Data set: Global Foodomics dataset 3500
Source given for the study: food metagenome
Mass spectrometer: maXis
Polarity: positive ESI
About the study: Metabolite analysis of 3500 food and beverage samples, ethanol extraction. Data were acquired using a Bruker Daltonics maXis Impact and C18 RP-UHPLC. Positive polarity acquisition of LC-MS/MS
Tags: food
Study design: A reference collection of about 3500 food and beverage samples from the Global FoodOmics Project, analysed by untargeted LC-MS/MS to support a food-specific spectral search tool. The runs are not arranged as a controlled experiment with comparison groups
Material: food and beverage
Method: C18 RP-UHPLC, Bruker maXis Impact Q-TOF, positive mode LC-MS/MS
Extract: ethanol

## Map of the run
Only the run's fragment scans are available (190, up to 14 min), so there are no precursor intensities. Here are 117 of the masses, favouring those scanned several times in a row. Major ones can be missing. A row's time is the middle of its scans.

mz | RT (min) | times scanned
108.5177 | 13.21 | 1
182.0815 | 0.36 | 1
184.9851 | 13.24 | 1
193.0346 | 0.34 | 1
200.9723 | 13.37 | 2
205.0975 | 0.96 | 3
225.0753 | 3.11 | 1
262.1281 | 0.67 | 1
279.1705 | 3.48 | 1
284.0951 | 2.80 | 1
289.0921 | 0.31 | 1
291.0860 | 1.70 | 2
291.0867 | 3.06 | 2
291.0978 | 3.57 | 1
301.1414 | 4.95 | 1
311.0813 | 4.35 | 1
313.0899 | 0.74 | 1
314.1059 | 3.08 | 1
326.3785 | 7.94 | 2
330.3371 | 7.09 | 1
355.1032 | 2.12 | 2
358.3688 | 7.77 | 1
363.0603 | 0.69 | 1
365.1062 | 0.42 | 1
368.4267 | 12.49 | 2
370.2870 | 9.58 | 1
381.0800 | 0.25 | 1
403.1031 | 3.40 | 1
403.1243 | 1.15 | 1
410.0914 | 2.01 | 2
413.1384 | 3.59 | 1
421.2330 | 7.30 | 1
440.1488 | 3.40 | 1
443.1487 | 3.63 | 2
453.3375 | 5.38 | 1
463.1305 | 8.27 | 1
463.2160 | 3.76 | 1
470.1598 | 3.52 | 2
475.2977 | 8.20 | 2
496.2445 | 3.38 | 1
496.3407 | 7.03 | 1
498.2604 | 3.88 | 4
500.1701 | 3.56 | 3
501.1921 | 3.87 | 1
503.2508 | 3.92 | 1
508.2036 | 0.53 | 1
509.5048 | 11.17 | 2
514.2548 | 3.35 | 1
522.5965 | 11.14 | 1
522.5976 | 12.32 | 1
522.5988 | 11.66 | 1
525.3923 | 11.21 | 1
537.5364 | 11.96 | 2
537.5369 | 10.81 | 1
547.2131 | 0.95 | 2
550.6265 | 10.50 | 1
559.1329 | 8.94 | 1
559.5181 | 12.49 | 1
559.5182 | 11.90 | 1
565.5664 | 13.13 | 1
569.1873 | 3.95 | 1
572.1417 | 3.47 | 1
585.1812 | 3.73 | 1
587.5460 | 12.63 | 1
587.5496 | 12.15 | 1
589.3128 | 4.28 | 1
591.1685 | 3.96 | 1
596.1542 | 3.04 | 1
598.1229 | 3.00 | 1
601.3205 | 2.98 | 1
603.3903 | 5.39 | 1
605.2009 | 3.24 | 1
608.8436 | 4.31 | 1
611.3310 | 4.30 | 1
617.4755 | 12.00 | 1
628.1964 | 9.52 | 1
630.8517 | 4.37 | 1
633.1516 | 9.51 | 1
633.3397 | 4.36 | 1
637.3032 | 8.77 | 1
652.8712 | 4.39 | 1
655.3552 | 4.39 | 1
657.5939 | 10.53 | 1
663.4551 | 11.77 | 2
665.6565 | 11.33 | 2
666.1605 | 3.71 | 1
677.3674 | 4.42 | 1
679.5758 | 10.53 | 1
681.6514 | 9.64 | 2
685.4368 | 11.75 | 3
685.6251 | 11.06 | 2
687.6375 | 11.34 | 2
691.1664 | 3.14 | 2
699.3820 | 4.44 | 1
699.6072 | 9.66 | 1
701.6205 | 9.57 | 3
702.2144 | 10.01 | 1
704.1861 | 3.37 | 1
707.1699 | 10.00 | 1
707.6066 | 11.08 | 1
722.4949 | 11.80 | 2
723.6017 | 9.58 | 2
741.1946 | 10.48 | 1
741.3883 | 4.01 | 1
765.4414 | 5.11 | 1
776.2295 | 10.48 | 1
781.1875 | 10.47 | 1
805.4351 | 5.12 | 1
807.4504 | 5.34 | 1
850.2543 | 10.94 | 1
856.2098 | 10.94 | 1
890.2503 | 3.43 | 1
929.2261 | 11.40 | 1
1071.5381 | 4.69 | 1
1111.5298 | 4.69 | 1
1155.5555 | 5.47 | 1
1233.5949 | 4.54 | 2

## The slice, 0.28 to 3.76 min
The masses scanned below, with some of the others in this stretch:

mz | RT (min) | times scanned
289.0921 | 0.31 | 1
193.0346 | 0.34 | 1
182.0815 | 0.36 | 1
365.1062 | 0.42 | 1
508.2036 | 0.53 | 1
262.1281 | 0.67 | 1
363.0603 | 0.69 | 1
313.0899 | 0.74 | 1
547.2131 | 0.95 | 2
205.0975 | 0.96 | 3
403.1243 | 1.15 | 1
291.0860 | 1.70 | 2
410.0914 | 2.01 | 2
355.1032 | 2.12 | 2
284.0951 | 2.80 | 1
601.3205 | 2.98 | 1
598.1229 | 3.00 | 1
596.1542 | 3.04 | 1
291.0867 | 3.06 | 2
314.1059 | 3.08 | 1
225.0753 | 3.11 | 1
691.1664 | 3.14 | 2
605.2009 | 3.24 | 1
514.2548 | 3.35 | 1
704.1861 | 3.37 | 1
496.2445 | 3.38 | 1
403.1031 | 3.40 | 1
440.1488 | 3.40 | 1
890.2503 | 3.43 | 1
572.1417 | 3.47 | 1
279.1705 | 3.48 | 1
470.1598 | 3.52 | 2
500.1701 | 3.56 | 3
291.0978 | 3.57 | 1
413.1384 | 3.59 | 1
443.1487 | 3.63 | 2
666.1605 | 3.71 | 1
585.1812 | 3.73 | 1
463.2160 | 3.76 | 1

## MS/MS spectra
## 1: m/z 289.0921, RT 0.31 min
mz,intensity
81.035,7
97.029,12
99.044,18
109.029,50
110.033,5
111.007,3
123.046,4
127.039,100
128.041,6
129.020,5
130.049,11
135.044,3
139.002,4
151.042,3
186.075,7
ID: The ion is C12H17O8+. Confidence 1.00.
Fragment ions:
  m/z 81.035 C5H5O+
  m/z 97.029 C5H5O2+ (loss of C7H12O6)
  m/z 99.044 C5H7O2+ (loss of C7H10O6)
  m/z 109.029 C6H5O2+ (loss of C6H12O6)
  m/z 127.039 C6H7O3+ (loss of C6H10O5)

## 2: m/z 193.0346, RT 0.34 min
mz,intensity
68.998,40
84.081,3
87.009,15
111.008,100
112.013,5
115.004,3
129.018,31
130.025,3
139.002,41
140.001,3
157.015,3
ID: [M+H]+ of Citric acid (C6H8O7); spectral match. O=C(O)CC(O)(CC(=O)O)C(=O)O. Belongs to Carboxylic acids and derivatives.
Fragment ions:
  m/z 111.008 C5H3O3+
  m/z 115.004 C4H3O4+ (loss of C2H6O3)
  m/z 129.018 C5H5O4+ (loss of CH2O2 + H2O)

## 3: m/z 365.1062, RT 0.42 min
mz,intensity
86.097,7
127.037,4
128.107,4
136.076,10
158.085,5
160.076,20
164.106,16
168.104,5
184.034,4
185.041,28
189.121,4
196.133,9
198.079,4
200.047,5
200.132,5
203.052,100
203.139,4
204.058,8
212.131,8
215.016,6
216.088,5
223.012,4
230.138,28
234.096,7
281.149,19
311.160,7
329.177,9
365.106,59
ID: The ion is C12H22NaO11+. Confidence 0.99.
Fragment ions:
  m/z 185.041 C6H10NaO5+ (loss of C6H12O6)
  m/z 203.052 C6H12NaO6+ (loss of C6H10O5)
  m/z 365.106 precursor

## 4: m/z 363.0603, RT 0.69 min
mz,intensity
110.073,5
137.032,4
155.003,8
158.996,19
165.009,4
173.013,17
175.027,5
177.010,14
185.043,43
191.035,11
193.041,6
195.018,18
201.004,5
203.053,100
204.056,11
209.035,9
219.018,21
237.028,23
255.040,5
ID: Likely metal adduct ion. A better scan would help confirm this. Confidence 0.79.

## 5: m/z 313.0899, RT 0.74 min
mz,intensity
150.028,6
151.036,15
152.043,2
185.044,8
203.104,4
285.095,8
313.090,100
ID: C12H18NaO8+; most likely C12H18O8 as [M+Na]+. No structure assigned. Confidence 0.98. Likely class: Organooxygen compounds.
Fragment ions:
  m/z 151.036 C6H8NaO3+ (loss of C6H10O5)
  m/z 185.044 C8H9O5+ (loss of C4H9NaO3)
  m/z 285.095 C11H18NaO7+ (loss of CO)
  m/z 313.090 precursor
Possible structures for C12H18O8 [M+Na]+ (probability):
  2,5-dimethyl-4-hydroxy-3(2H)-furanone beta-glucopyranoside, CC1=C(OC2OC(CO)C(O)C(O)C2O)C(=O)C(C)O1, p=0.46
  CC1=C(OC2OC(CO)C(O)C(O)C2O)OC(C)C1=O, p=0.04
  something else, p=0.50

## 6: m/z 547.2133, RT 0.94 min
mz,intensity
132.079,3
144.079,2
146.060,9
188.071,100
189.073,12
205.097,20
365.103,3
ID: By mass alone: 146.060 C9H8NO+.

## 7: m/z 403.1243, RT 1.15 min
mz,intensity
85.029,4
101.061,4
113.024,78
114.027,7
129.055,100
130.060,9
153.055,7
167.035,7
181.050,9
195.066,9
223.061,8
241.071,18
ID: C17H23O11+; most likely C17H22O11 as [M+H]+. No structure assigned. Confidence 0.78.
Fragment ions:
  m/z 85.029 C4H5O2+
  m/z 101.061 C5H9O2+
  m/z 113.024 C5H5O3+
  m/z 129.055 C6H9O3+
  m/z 153.055 C8H9O3+
  m/z 167.035 C8H7O4+
  m/z 181.050 C9H9O4+
  m/z 195.066 C10H11O4+
  m/z 223.061 C11H11O5+ (loss of C6H12O6)
  m/z 241.071 C11H13O6+ (loss of C6H10O5)

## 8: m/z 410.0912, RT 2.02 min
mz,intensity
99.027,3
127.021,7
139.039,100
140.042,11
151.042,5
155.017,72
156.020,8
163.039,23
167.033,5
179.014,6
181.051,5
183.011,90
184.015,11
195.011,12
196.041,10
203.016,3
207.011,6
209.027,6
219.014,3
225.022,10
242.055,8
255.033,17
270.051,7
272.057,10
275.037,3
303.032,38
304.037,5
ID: The ion is C18H20NO8S+. Confidence 0.99. Likely class: Flavonoids.
Fragment ions:
  m/z 127.021 C6H7OS+
  m/z 139.039 C7H7O3+
  m/z 155.017 C7H7O2S+
  m/z 163.039 C9H7O3+
  m/z 183.011 C8H7O3S+
  m/z 195.011 C9H7O3S+
  m/z 207.011 C10H7O3S+
  m/z 209.027 C10H9O3S+
  m/z 225.022 C10H9O4S+ (loss of C8H11NO4)
  m/z 255.033 C11H11O5S+ (loss of C7H9NO3)

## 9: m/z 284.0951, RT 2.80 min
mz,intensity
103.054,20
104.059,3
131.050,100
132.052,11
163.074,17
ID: The ion is C13H18NO4S+. Confidence 1.00. Likely class: Carboxylic acids and derivatives.
Fragment ions:
  m/z 103.054 C8H7+ (loss of C5H11NO4S)
  m/z 131.050 C9H7O+ (loss of C4H11NO3S)

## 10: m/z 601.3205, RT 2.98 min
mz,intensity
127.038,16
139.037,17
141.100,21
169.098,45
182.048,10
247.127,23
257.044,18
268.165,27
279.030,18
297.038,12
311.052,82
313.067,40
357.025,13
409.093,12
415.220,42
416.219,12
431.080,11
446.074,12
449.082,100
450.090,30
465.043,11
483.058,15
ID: Ion formula probably C26H45N6O10+. Another ion of the same compound would help confirm this. Confidence 0.70.
Fragment ions:
  m/z 127.038 C4H5N3O2+•
  m/z 169.098 C8H13N2O2+
  m/z 182.048 C11H6N2O+•
  m/z 257.044 C14H9O5+
  m/z 268.165 C11H20N6O2+•
  m/z 313.067 C12H13N2O8+
  m/z 415.220 C18H31N4O7+ (loss of C8H14N2O3)

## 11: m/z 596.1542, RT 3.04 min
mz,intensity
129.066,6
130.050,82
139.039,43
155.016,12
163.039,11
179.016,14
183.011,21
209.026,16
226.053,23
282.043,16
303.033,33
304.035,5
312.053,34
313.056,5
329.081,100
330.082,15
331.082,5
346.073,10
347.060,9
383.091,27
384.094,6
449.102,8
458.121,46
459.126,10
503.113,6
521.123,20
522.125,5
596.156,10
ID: C25H30N3O12S+; most likely C25H29N3O12S as [M+H]+. No structure assigned. Confidence 0.97. Likely class: Carboxylic acids and derivatives.
Fragment ions:
  m/z 129.066 C5H9N2O2+
  m/z 130.050 C5H8NO3+
  m/z 139.039 C7H7O3+
  m/z 155.016 C7H7O2S+
  m/z 163.039 C9H7O3+
  m/z 179.016 C9H7O2S+
  m/z 183.011 C8H7O3S+
  m/z 282.043 C12H12NO5S+
  m/z 303.033 C15H11O5S+
  m/z 329.081 C13H17N2O6S+
  m/z 346.073 C8H16N3O12+
  m/z 449.102 C20H21N2O8S+ (loss of C5H9NO4)
  m/z 503.113 C23H23N2O9S+ (loss of C2H7NO3)
  m/z 521.123 C23H25N2O10S+ (loss of C2H5NO2)
  m/z 596.156 precursor
Possible structures for C25H29N3O12S [M+H]+ (probability):
  NC(CCC(=O)NC(CSc1cc(C2Oc3cc(O)cc(O)c3CC2O)cc(O)c1O)C(=O)NCC(=O)O)C(=O)O (in silico), p=0.08
  NC(CCC(=O)NC(CSc1c(C2Oc3cc(O)cc(O)c3CC2O)ccc(O)c1O)C(=O)NCC(=O)O)C(=O)O (in silico), p=0.07
  something else, p=0.85

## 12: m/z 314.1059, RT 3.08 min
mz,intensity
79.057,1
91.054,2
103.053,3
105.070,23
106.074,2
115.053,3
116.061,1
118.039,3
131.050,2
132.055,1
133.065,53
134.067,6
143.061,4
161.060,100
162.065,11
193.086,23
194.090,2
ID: The ion is C14H20NO5S+. Confidence 0.99.
Fragment ions:
  m/z 105.070 C8H9+
  m/z 133.065 C9H9O+ (loss of C5H11NO4S)
  m/z 161.060 C10H9O2+ (loss of C4H11NO3S)
  m/z 193.086 C11H13O3+ (loss of C3H7NO2S)

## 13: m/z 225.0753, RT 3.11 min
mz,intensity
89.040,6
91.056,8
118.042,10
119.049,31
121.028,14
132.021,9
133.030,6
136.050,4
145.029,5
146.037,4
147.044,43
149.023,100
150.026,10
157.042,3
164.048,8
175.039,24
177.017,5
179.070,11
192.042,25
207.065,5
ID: Formula C11H12O5, ion [M+H]+. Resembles Sinapic acid (COc1cc(C=CC(=O)O)cc(OC)c1O) but not peak for peak; possibly an isomer. Class: Phenylpropanoids and polyketides / Cinnamic acids and derivatives.
Fragment ions:
  m/z 118.042 C8H6O+•
  m/z 119.049 C8H7O+ (loss of C3H6O4)
  m/z 121.028 C7H5O2+ (loss of C4H8O3)
  m/z 145.029 C9H5O2+
  m/z 147.044 C9H7O2+ (loss of C2H6O3)
  m/z 149.023 C8H5O3+ (loss of C3H8O2)
  m/z 175.039 C10H7O3+
  m/z 192.042 C10H8O4+•
  m/z 207.065 C11H11O4+ (loss of H2O)

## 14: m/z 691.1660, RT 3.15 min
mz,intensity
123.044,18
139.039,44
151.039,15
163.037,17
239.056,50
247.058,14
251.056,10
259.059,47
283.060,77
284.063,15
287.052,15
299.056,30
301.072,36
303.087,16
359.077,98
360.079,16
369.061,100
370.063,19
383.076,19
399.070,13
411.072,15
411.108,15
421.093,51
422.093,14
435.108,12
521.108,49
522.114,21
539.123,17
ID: C35H31O15+; most likely C35H30O15 as [M+H]+. No structure assigned. Confidence 0.90.
Fragment ions:
  m/z 123.044 C7H7O2+
  m/z 139.039 C7H7O3+
  m/z 151.039 C8H7O3+
  m/z 239.056 C11H11O6+
  m/z 251.056 C12H11O6+
  m/z 283.060 C16H11O5+
  m/z 299.056 C16H11O6+
  m/z 301.072 C16H13O6+
  m/z 303.087 C16H15O6+
  m/z 359.077 C18H15O8+
  m/z 369.061 C19H13O8+
  m/z 383.076 C20H15O8+
  m/z 411.072 C21H15O9+
  m/z 411.108 C22H19O8+
  m/z 421.093 C23H17O8+
  m/z 435.108 C24H19O8+
  m/z 521.108 C27H21O11+ (loss of C8H10O4)

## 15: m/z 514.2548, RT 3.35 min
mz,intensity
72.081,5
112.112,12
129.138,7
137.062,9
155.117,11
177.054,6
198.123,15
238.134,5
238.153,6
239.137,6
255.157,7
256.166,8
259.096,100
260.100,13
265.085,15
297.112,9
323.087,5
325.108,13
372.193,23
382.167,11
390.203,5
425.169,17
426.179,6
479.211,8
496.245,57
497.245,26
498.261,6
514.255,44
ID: Ion formula probably C27H36N3O7+. Confidence 0.65.
Fragment ions:
  m/z 72.081 C4H10N+
  m/z 112.112 C7H14N+
  m/z 129.138 C7H17N2+
  m/z 198.123 C9H16N3O2+
  m/z 238.134 C15H16N3+
  m/z 256.166 C12H22N3O3+
  m/z 259.096 C15H15O4+
  m/z 265.085 C15H11N3O2+•
  m/z 297.112 C18H17O4+
  m/z 323.087 C14H15N2O7+ (loss of C13H21N)
  m/z 325.108 C19H17O5+ (loss of C8H19N3O2)
  m/z 372.193 C20H26N3O4+ (loss of C7H10O3)
  m/z 390.203 C20H28N3O5+ (loss of C7H8O2)
  m/z 496.245 C27H34N3O6+ (loss of H2O)
  m/z 514.255 precursor

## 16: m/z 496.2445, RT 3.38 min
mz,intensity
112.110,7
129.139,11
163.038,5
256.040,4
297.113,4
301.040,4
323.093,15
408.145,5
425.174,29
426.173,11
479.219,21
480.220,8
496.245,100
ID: C27H34N3O6+; most likely C27H33N3O6 as [M+H]+. No structure assigned.

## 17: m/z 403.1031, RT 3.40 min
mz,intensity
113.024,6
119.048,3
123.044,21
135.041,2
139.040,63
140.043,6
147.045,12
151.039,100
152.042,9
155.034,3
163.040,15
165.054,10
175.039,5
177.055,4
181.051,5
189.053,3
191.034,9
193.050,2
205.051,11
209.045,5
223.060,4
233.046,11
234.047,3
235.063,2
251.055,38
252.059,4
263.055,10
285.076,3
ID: C20H19O9+; most likely C20H18O9 as [M+H]+. No structure assigned. Confidence 0.96.
Fragment ions:
  m/z 113.024 C5H5O3+
  m/z 123.044 C7H7O2+
  m/z 139.040 C7H7O3+
  m/z 147.045 C9H7O2+
  m/z 151.039 C8H7O3+
  m/z 163.040 C9H7O3+
  m/z 165.054 C9H9O3+
  m/z 175.039 C10H7O3+
  m/z 177.055 C10H9O3+
  m/z 181.051 C9H9O4+
  m/z 191.034 C10H7O4+
  m/z 205.051 C11H9O4+ (loss of C9H10O5)
  m/z 209.045 C10H9O5+ (loss of C10H10O4)
  m/z 251.055 C12H11O6+ (loss of C8H8O3)
  m/z 263.055 C13H11O6+ (loss of C7H8O3)
Possible structures for C20H18O9 [M+H]+ (probability):
  O=C1COC(Cc2c(O)cc(O)c3c2OC(c2ccc(O)c(O)c2)C(O)C3)=C1O, p=0.15
  O=C1COC(Cc2c(O)cc3c(c2O)CC(O)C(c2ccc(O)c(O)c2)O3)=C1O, p=0.10
  something else, p=0.75

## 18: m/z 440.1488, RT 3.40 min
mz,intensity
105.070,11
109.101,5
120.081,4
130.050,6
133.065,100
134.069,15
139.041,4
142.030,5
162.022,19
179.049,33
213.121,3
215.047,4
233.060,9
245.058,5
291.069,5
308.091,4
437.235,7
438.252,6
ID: C19H26N3O7S+; most likely C19H25N3O7S as [M+H]+. No structure assigned. Confidence 0.97. Likely class: Carboxylic acids and derivatives.
Fragment ions:
  m/z 105.070 C8H9+
  m/z 109.101 C8H13+
  m/z 120.081 C8H10N+
  m/z 130.050 C5H8NO3+
  m/z 133.065 C9H9O+
  m/z 162.022 C5H8NO3S+
  m/z 291.069 C15H15O4S+ (loss of C4H11N3O3)
Possible structures for C19H25N3O7S [M+H]+ (probability):
  O=C(O)CNC(=O)C(CS)NC(=O)CCC(NCC=Cc1ccc(O)cc1)C(=O)O (in silico), p=0.18
  NC(CCC(=O)NC(CSC(CC=O)c1ccccc1)C(=O)NCC(=O)O)C(=O)O, p=0.13
  NC(CCC(=O)NC(CSCC=Cc1ccc(O)cc1)C(=O)NCC(=O)O)C(=O)O, p=0.09
  something else, p=0.60

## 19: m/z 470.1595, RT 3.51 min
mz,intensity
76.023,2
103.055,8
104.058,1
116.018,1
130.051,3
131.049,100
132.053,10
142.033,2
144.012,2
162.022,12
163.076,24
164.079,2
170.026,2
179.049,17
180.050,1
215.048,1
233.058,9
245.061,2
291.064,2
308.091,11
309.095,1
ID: C20H28N3O8S+; most likely C20H27N3O8S as [M+H]+. No structure assigned. Confidence 0.99. Likely class: Carboxylic acids and derivatives.
Fragment ions:
  m/z 103.055 C8H7+
  m/z 131.049 C9H7O+
  m/z 162.022 C5H8NO3S+
  m/z 163.076 C10H11O2+
Possible structures for C20H27N3O8S [M+H]+ (probability):
  COc1cc(C=CCSCC(NC(=O)CCC(N)C(=O)O)C(=O)NCC(=O)O)ccc1O, p=0.23
  COc1cc(C=CCNC(CCC(=O)NC(CS)C(=O)NCC(=O)O)C(=O)O)ccc1O (in silico), p=0.05
  something else, p=0.72

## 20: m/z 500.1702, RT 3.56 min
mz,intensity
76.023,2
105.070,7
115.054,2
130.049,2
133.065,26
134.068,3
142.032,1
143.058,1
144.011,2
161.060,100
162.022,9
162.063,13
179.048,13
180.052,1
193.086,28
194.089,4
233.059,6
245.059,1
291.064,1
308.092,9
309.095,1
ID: C21H30N3O9S+; most likely C21H29N3O9S as [M+H]+. No structure assigned. Confidence 1.00. Likely class: Carboxylic acids and derivatives.
Fragment ions:
  m/z 105.070 C8H9+
  m/z 133.065 C9H9O+
  m/z 161.060 C10H9O2+
  m/z 162.022 C5H8NO3S+
  m/z 179.048 C5H11N2O3S+
  m/z 193.086 C11H13O3+
Possible structures for C21H29N3O9S [M+H]+ (probability):
  S-sinapylglutathione, COc1cc(C=CCSCC(NC(=O)CCC(N)C(=O)O)C(=O)NCC(=O)O)cc(OC)c1O, p=0.43
  sinapyl-glutathione, COc1cc(C=CCNC(CCC(=O)NC(CS)C(=O)NCC(=O)O)C(=O)O)cc(OC)c1O, p=0.06
  something else, p=0.51

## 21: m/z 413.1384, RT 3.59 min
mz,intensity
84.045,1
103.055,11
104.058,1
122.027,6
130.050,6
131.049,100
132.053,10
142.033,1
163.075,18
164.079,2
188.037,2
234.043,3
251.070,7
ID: C18H24N2O7S, [M+H]+, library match (level 2). SMILES COc1cc(C=CCNC(CCC(=O)NC(CS)C(=O)O)C(=O)O)ccc1O.
Fragment ions:
  m/z 84.045 C4H6NO+
  m/z 103.055 C8H7+
  m/z 122.027 C3H8NO2S+
  m/z 130.050 C5H8NO3+
  m/z 131.049 C9H7O+
  m/z 142.033 C6H8NOS+
  m/z 163.075 C10H11O2+
  m/z 188.037 C7H10NO3S+
  m/z 234.043 C8H12NO5S+ (loss of C10H13NO2)

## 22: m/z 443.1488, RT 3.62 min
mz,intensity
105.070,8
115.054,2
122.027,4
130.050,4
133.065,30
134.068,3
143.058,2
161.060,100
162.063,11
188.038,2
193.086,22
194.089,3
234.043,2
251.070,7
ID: C19H27N2O8S+; most likely C19H26N2O8S as [M+H]+. No structure assigned. Confidence 0.88. Likely class: Carboxylic acids and derivatives.
Fragment ions:
  m/z 105.070 C8H9+
  m/z 122.027 C3H8NO2S+
  m/z 130.050 C5H8NO3+
  m/z 133.065 C9H9O+
  m/z 161.060 C10H9O2+
  m/z 193.086 C11H13O3+
  m/z 251.070 C8H15N2O5S+ (loss of C11H12O3)
Possible structures for C19H26N2O8S [M+H]+ (probability):
  N-gamma-glutamyl-S-sinapyl-cysteine, COc1cc(C=CCSCC(NC(=O)CCC(N)C(=O)O)C(=O)O)cc(OC)c1O, p=0.27
  something else, p=0.73

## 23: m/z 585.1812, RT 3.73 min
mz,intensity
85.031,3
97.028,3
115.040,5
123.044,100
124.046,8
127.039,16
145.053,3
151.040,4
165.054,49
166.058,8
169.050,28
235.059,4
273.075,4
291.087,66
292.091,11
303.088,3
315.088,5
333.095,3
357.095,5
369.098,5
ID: Tentatively 3-hydroxyphloretin 2'-O-xylosylglucoside, O=C(CCc1ccc(O)c(O)c1)c1c(O)cc(O)cc1OC1OC(COC2OCC(O)C(O)C2O)C(O)C(O)C1O or a related isomer (C26H32O15, [M+H]+). Confidence 0.52. Likely class: Flavonoids.
Fragment ions:
  m/z 115.040 C5H7O3+
  m/z 123.044 C7H7O2+
  m/z 127.039 C6H7O3+
  m/z 165.054 C9H9O3+
  m/z 169.050 C8H9O4+
  m/z 291.087 C15H15O6+

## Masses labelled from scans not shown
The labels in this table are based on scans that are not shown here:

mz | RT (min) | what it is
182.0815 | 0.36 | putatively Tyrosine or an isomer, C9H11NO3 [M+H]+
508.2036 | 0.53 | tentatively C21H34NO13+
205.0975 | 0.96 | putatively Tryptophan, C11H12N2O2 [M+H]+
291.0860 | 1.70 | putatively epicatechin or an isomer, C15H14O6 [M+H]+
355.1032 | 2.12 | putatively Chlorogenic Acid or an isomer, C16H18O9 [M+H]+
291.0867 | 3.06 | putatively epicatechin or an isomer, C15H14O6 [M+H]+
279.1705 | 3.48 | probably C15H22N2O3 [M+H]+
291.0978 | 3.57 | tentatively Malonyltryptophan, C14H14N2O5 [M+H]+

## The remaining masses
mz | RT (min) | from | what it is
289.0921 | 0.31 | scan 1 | C12H17O8+
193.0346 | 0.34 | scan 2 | putatively Citric acid, C6H8O7 [M+H]+
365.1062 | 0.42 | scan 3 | C12H22NaO11+
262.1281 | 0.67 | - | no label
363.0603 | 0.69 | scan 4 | probably a metal adduct ion
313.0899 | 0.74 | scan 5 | probably C12H18O8 [M+Na]+
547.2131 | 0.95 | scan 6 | no label
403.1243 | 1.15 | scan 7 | probably C17H22O11 [M+H]+
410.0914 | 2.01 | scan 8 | C18H20NO8S+
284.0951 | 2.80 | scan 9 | C13H18NO4S+
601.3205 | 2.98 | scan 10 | tentatively C26H45N6O10+
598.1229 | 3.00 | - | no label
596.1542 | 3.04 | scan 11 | probably C25H29N3O12S [M+H]+
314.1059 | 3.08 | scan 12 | C14H20NO5S+
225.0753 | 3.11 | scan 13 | tentatively Sinapic acid or an isomer, C11H12O5 [M+H]+
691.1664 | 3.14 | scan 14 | probably C35H30O15 [M+H]+
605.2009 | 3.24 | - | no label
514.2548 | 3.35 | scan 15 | tentatively C27H36N3O7+
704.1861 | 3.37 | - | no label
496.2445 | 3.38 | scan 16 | probably C27H33N3O6 [M+H]+
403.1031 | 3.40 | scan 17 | probably C20H18O9 [M+H]+
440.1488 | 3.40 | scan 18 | probably C19H25N3O7S [M+H]+
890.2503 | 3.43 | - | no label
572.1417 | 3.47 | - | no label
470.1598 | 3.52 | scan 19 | probably C20H27N3O8S [M+H]+
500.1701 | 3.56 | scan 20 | probably C21H29N3O9S [M+H]+
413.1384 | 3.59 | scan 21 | putatively COc1cc(C=CCNC(CCC(=O)NC(CS)C(=O)O)C(=O)O)ccc1O, C18H24N2O7S [M+H]+
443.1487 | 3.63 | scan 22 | probably C19H26N2O8S [M+H]+
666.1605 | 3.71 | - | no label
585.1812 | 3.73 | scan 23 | tentatively 3-hydroxyphloretin 2'-O-xylosylglucoside or an isomer, C26H32O15 [M+H]+
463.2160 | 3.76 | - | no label